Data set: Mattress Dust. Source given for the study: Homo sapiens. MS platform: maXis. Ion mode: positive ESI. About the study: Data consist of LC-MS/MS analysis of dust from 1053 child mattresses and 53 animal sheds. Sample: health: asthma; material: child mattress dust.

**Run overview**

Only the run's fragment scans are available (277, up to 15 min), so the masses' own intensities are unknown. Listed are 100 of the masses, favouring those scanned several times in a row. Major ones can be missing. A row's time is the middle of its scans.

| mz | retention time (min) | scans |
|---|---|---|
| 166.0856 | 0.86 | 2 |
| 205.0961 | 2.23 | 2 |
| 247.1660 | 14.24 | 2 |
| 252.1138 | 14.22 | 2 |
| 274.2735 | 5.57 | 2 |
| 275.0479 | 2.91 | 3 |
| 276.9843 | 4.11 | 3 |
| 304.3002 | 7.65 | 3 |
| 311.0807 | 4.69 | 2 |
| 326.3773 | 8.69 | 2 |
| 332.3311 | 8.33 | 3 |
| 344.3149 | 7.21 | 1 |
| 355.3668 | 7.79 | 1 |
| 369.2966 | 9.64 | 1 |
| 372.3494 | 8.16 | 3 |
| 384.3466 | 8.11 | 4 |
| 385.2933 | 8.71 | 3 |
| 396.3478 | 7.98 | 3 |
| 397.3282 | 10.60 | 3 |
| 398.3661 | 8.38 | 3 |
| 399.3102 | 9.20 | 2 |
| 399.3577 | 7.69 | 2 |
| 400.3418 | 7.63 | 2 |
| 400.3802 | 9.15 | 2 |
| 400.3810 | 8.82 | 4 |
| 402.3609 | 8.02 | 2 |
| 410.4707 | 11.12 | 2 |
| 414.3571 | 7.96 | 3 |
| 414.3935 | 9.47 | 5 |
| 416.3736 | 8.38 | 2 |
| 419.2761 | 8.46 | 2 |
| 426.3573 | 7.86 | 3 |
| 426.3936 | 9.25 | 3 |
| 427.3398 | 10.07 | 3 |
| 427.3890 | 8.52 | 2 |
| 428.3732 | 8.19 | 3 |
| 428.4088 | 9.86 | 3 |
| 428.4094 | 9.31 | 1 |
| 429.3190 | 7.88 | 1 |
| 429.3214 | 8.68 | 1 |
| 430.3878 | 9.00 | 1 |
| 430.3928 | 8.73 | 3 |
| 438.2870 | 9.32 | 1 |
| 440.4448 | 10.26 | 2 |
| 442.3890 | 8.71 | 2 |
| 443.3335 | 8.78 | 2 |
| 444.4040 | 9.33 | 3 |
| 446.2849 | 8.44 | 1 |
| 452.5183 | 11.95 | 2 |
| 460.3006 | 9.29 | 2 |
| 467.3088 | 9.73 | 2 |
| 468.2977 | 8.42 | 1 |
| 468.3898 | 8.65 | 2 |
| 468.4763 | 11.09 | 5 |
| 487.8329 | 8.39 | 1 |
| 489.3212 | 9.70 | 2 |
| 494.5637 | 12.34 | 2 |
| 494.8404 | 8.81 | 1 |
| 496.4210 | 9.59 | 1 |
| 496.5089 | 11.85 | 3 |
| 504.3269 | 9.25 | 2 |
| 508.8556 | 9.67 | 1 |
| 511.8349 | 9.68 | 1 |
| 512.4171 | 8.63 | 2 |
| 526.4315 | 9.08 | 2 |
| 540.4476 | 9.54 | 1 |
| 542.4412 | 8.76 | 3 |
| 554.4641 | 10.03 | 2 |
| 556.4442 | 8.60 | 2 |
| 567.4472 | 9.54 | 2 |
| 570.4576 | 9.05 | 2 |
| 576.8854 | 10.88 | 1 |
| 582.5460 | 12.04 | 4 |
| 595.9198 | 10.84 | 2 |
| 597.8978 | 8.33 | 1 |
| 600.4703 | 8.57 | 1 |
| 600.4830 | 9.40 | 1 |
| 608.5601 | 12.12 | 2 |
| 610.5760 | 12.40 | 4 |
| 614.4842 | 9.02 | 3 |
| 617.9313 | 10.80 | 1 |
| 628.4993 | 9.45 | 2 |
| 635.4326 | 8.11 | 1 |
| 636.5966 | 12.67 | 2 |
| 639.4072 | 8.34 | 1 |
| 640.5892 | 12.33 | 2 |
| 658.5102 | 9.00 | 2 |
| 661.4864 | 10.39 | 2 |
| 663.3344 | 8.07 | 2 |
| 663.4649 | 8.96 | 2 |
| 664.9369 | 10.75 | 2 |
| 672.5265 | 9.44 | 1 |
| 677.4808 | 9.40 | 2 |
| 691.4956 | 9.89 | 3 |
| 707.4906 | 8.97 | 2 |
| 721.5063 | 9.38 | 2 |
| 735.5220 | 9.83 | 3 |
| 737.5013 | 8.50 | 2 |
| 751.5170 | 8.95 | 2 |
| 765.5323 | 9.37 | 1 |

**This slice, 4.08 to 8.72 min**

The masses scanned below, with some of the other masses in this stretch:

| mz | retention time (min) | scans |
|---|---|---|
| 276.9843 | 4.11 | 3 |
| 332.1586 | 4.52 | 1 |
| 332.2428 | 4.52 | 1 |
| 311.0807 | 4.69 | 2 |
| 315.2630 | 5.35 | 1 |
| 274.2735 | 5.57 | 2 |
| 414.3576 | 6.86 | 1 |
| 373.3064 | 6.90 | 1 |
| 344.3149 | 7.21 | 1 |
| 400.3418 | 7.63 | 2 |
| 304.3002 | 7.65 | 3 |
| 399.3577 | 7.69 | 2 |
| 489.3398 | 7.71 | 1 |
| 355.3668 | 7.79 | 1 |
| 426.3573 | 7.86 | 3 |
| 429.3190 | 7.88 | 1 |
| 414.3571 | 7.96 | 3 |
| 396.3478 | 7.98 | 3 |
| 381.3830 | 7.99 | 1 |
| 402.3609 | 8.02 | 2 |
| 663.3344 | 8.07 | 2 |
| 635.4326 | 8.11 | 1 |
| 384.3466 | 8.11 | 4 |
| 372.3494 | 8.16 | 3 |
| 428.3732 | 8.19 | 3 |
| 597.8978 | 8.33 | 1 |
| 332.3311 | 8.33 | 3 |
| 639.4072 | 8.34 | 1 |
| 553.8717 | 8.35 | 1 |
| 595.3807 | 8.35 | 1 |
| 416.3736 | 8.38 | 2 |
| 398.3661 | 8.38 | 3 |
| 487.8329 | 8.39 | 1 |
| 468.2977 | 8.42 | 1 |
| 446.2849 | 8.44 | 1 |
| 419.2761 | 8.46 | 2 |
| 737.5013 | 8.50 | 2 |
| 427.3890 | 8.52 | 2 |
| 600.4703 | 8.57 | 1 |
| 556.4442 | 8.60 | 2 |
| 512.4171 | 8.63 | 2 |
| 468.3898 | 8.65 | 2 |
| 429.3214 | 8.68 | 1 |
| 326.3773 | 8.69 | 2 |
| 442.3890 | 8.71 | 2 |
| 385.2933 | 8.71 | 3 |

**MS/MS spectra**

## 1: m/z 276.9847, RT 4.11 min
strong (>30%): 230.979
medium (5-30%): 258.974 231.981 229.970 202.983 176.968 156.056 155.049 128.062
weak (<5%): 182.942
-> Reads as inorganic or metal-containing ion.

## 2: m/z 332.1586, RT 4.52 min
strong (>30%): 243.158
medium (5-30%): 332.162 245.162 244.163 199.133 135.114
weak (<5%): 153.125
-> Ranked ion formulas (unconfirmed): C17H22N3O4+ 0.16. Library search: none.

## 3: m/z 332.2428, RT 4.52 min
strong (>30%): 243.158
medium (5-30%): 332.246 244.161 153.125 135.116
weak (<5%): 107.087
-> C17H34NO5+; most likely C17H34NO5 as [M]+. No structure assigned.
Candidates for C17H34NO5 [M]+, with the chance of each: 16% C[N+](C)(CCO)CCOC(=O)CCCCCCCCCC(=O)O (in silico); 84% not listed
Peak assignments: 332.246 = C17H34NO5+ precursor; 243.158 = C13H23O4+ (loss of C4H11NO); 135.116 = C10H15+; 107.087 = C8H11+

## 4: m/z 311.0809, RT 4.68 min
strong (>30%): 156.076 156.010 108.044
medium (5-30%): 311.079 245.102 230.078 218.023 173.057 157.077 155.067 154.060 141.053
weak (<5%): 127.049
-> Likely Sulfadimethoxine, COc1cc(NS(=O)(=O)c2ccc(N)cc2)nc(OC)n1 (C12H14N4O4S, [M+H]+). Class: Benzene and substituted derivatives.
Candidates for C12H14N4O4S [M+H]+, with the chance of each: 78% Sulfadimethoxine, COc1cc(NS(=O)(=O)c2ccc(N)cc2)nc(OC)n1; 9% sulphamoprine, COc1cc(OC)nc(NS(=O)(=O)c2ccc(N)cc2)n1; 5% Sulfadoxine, COc1ncnc(NS(=O)(=O)c2ccc(N)cc2)c1OC; 8% not listed
Peak assignments: 311.079 = C12H15N4O4S+ precursor; 245.102 = C12H13N4O2+ (loss of H2O2S); 218.023 = C6H8N3O4S+ (*S(=O)(=O)Nc1cc(OC)nc(OC)n1); 173.057 = C6H9N2O4+ (loss of C6H6N2S); 156.076 = C6H10N3O2+ (*Nc1cc(OC)nc(OC)n1); 156.010 = C6H6NO2S+ (*S(=O)(=O)c1ccc(N)cc1); 154.060 = C6H8N3O2+ (*Nc1cc(OC)nc(OC)n1); 127.049 = C5H7N2O2+ (loss of C7H8N2O2S); 108.044 = C6H6NO+

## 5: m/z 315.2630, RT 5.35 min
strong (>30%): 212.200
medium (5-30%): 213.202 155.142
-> Tentatively 2-[3-(decanoylamino)propyl-dimethylazaniumyl]acetate, CCCCCCCCCC(=O)NCCC[N+](C)(C)CC(=O)[O-] (C17H34N2O3, [M+H]+).
Candidates for C17H34N2O3 [M+H]+, with the chance of each: 54% 2-[3-(decanoylamino)propyl-dimethylazaniumyl]acetate, CCCCCCCCCC(=O)NCCC[N+](C)(C)CC(=O)[O-]; 46% not listed
Peak assignments: 212.200 = C13H26NO+ (loss of C4H9NO2); 155.142 = C10H19O+ (loss of C7H16N2O2)

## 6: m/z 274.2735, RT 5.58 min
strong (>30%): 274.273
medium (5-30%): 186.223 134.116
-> C16H36NO2+; most likely C16H36NO2 as [M]+. No structure assigned.
Candidates for C16H36NO2 [M]+, with the chance of each: 19% decyl-[2-(2-hydroxyethoxy)ethyl]-dimethylazanium, CCCCCCCCCC[N+](C)(C)CCOCCO; 14% decyl-(2-hydroxy-3-methoxypropyl)-dimethylazanium, CCCCCCCCCC[N+](C)(C)CC(O)COC; 4% CCCCCCCCCC[N+](C)(C)CCC(O)CO (in silico); 63% not listed
Peak assignments: 274.273 = C16H36NO2+ precursor; 186.223 = C12H28N+ (loss of C4H8O2); 134.116 = C6H16NO2+ (loss of C10H20)

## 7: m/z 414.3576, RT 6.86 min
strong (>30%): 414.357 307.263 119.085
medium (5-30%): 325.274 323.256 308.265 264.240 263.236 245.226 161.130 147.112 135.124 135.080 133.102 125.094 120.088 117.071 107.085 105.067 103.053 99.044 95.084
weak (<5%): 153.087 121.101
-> Tentative composition C24H48NO4+.
Candidates for C24H44O4 [M+NH4]+, with the chance of each: 28% 2-(2-ethoxyethoxy)ethyl (9Z,12Z)-octadeca-9,12-dienoate, CCCCCC=CCC=CCCCCCCCC(=O)OCCOCCOCC; 72% not listed
Peak assignments: 414.357 = C24H48NO4+ precursor; 325.274 = C20H37O3+ (loss of C4H11NO); 135.080 = C9H11O+; 133.102 = C10H13+; 125.094 = C8H13O+; 121.101 = C9H13+; 119.085 = C9H11+; 117.071 = C9H9+; 107.085 = C8H11+; 103.053 = C8H7+; 99.044 = C5H7O2+; 95.084 = C7H11+

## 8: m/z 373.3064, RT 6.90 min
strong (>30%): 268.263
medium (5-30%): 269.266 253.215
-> Likely CCCCCCCCCCCCCC(=O)NCCN(CCO)CC(=O)O or a close isomer (C20H40N2O4, [M+H]+). Class: Carboxylic acids and derivatives. A better scan would help confirm this.
Peak assignments: 268.263 = C17H34NO+ (loss of C3H7NO3); 253.215 = C16H29O2+ (loss of C4H12N2O2)

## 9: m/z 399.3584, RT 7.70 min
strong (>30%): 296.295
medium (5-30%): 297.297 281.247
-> Likely pendecamaine, CCCCCCCCCCCCCCCC(=O)NCCC[N+](C)(C)CC(=O)[O-] or a close isomer (C23H46N2O3, [M+H]+). Class: Carboxylic acids and derivatives.
Peak assignments: 296.295 = C19H38NO+ (loss of C4H9NO2); 281.247 = C18H33O2+ (loss of C5H14N2O)

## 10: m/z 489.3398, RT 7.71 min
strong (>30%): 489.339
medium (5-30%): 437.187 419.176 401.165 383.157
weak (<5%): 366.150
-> Tentative composition C24H50NaO8+. This ion alone may not settle the call.

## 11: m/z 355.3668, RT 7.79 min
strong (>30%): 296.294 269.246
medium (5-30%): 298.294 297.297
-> C22H47N2O+; most likely C22H47N2O as [M]+. No structure assigned. Some main peaks are unassigned, so the spectrum may be mixed.

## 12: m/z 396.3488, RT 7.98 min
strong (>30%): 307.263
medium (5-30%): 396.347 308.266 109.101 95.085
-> Tentative composition C24H46NO3+.
Candidates for C24H46NO3 [M]+, with the chance of each: 16% CCCCCC=CCC=CCCCCCCCC(=O)OCC[N+](C)(C)CCO (in silico); 84% not listed
Peak assignments: 396.347 = C24H46NO3+ precursor; 307.263 = C20H35O2+ (loss of C4H11NO); 109.101 = C8H13+; 95.085 = C7H11+

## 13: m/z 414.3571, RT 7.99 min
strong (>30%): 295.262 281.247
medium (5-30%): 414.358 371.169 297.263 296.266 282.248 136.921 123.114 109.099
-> Tentative composition C24H48NO4+.
Candidates for C24H48NO4 [M]+, with the chance of each: 13% 2-(3-acetyloxyheptadecanoyloxy)ethyl-trimethylazanium, CCCCCCCCCCCCCCC(CC(=O)OCC[N+](C)(C)C)OC(C)=O; 5% CCCCCCCCCCCCCC(CC(=O)OCC[N+](C)(C)C)OC(=O)CC; 82% not listed
Peak assignments: 414.358 = C24H48NO4+ precursor; 295.262 = C19H35O2+ (loss of C5H13NO2); 281.247 = C18H33O2+ (loss of C6H15NO2)

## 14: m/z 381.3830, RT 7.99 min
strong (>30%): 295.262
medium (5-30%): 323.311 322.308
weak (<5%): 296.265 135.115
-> The ion is C24H49N2O+. A better scan would help confirm this. Some main peaks are unassigned, so the spectrum may be mixed.

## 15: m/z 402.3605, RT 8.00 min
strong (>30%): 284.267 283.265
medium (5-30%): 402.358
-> Tentative composition C23H48NO4+.
Candidates for C23H48NO4 [M]+, with the chance of each: 47% 2-hexadecanoyloxyethyl-bis(2-hydroxyethyl)-methylazanium, CCCCCCCCCCCCCCCC(=O)OCC[N+](C)(CCO)CCO; 53% not listed
Peak assignments: 402.358 = C23H48NO4+ precursor; 283.265 = C18H35O2+ (loss of C5H13NO2)

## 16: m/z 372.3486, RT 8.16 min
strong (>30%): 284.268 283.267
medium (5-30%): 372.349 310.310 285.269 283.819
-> Tentative composition C22H46NO3+. Some main peaks are unassigned, so the spectrum may be mixed.

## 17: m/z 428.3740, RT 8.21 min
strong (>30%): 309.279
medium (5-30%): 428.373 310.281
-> Tentatively CCCCCCCCC=CCCCCCCCC(=O)OCC[N+](C)(CCO)CCO or a related isomer (C25H50NO4, [M]+).
Peak assignments: 428.373 = C25H50NO4+ precursor; 309.279 = C20H37O2+ (loss of C5H13NO2)

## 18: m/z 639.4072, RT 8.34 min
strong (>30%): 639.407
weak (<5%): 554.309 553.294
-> Tentatively Nonoxynol-9, CCCCCCCCCc1ccc(OCCOCCOCCOCCOCCOCCOCCOCCOCCO)cc1 (C33H60O10, [M+Na]+). A better scan would help confirm this.
Candidates for C33H60O10 [M+Na]+, with the chance of each: 61% Nonoxynol-9, CCCCCCCCCc1ccc(OCCOCCOCCOCCOCCOCCOCCOCCOCCO)cc1; 39% not listed
Peak assignments: 639.407 = C33H60NaO10+ precursor; 553.294 = C27H46NaO10+ (loss of C6H14)

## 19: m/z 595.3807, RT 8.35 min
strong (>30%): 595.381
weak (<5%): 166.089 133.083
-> Tentative composition C33H55O9+. A better scan would help confirm this.

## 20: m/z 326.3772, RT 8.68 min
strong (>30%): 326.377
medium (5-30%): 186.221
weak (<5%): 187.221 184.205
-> Didecyl-dimethylammonium, CCCCCCCCCC[N+](C)(C)CCCCCCCCCC or a close isomer (C22H48N, [M]+). Class: Organonitrogen compounds.
Peak assignments: 326.377 = C22H48N+ precursor; 186.221 = C12H28N+ (loss of C10H20); 184.205 = C12H26N+ (loss of C10H22)

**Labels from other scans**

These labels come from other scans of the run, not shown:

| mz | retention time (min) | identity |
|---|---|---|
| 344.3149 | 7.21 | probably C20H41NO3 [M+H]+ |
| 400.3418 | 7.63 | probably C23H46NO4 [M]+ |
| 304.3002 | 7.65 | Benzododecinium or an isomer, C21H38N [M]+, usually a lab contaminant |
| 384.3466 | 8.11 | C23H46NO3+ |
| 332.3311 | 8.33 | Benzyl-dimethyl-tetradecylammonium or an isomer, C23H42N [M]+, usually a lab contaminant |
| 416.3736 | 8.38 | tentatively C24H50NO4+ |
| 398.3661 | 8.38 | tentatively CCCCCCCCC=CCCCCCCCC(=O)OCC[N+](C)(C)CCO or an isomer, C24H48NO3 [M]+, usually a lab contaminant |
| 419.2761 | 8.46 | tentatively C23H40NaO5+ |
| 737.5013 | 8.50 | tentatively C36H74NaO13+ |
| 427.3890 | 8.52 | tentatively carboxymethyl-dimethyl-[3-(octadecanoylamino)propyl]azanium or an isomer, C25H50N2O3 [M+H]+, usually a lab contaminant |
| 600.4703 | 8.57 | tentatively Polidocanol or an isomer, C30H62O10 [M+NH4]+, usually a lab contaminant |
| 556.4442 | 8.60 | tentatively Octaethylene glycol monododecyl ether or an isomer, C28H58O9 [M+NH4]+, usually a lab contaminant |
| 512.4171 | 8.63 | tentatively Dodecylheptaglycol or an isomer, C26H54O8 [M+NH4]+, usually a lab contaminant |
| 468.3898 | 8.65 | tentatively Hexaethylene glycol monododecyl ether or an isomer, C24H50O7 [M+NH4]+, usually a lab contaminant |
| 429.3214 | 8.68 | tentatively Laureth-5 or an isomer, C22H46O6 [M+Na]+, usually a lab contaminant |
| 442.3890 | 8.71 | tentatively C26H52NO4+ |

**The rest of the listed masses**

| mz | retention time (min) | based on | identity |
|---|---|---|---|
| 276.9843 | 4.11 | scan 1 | probably an inorganic or metal-containing ion |
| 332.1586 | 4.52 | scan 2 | not assigned |
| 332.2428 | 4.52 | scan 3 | probably C17H34NO5 [M]+ |
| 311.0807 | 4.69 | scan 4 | likely Sulfadimethoxine, C12H14N4O4S [M+H]+, often an added standard |
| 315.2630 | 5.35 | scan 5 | tentatively 2-[3-(decanoylamino)propyl-dimethylazaniumyl]acetate, C17H34N2O3 [M+H]+, usually a lab contaminant |
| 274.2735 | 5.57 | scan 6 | probably C16H36NO2 [M]+ |
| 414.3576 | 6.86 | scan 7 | tentatively C24H48NO4+ |
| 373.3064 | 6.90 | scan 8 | likely CCCCCCCCCCCCCC(=O)NCCN(CCO)CC(=O)O or an isomer, C20H40N2O4 [M+H]+, usually a lab contaminant |
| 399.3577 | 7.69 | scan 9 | likely pendecamaine or an isomer, C23H46N2O3 [M+H]+, usually a lab contaminant |
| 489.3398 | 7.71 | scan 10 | tentatively C24H50NaO8+ |
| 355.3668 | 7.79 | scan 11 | probably C22H47N2O [M]+ (the spectrum may be mixed) |
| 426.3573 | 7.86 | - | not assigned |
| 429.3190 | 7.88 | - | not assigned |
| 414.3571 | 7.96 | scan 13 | tentatively C24H48NO4+ |
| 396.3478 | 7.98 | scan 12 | tentatively C24H46NO3+ |
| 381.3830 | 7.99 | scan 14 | probably C24H49N2O+ (the spectrum may be mixed) |
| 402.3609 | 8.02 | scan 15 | tentatively C23H48NO4+ |
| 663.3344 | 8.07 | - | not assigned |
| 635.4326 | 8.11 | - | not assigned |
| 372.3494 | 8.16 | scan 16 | tentatively C22H46NO3+ (the spectrum may be mixed) |
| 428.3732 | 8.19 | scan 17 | tentatively CCCCCCCCC=CCCCCCCCC(=O)OCC[N+](C)(CCO)CCO or an isomer, C25H50NO4 [M]+, usually a lab contaminant |
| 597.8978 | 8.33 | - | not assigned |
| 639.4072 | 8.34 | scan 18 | tentatively Nonoxynol-9, C33H60O10 [M+Na]+, usually a lab contaminant |
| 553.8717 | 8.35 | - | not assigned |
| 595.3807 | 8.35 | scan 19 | tentatively C33H55O9+ |
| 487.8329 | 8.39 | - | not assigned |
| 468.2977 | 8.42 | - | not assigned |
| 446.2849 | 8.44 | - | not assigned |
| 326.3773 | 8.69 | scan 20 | Didecyl-dimethylammonium or an isomer, C22H48N [M]+, usually a lab contaminant |
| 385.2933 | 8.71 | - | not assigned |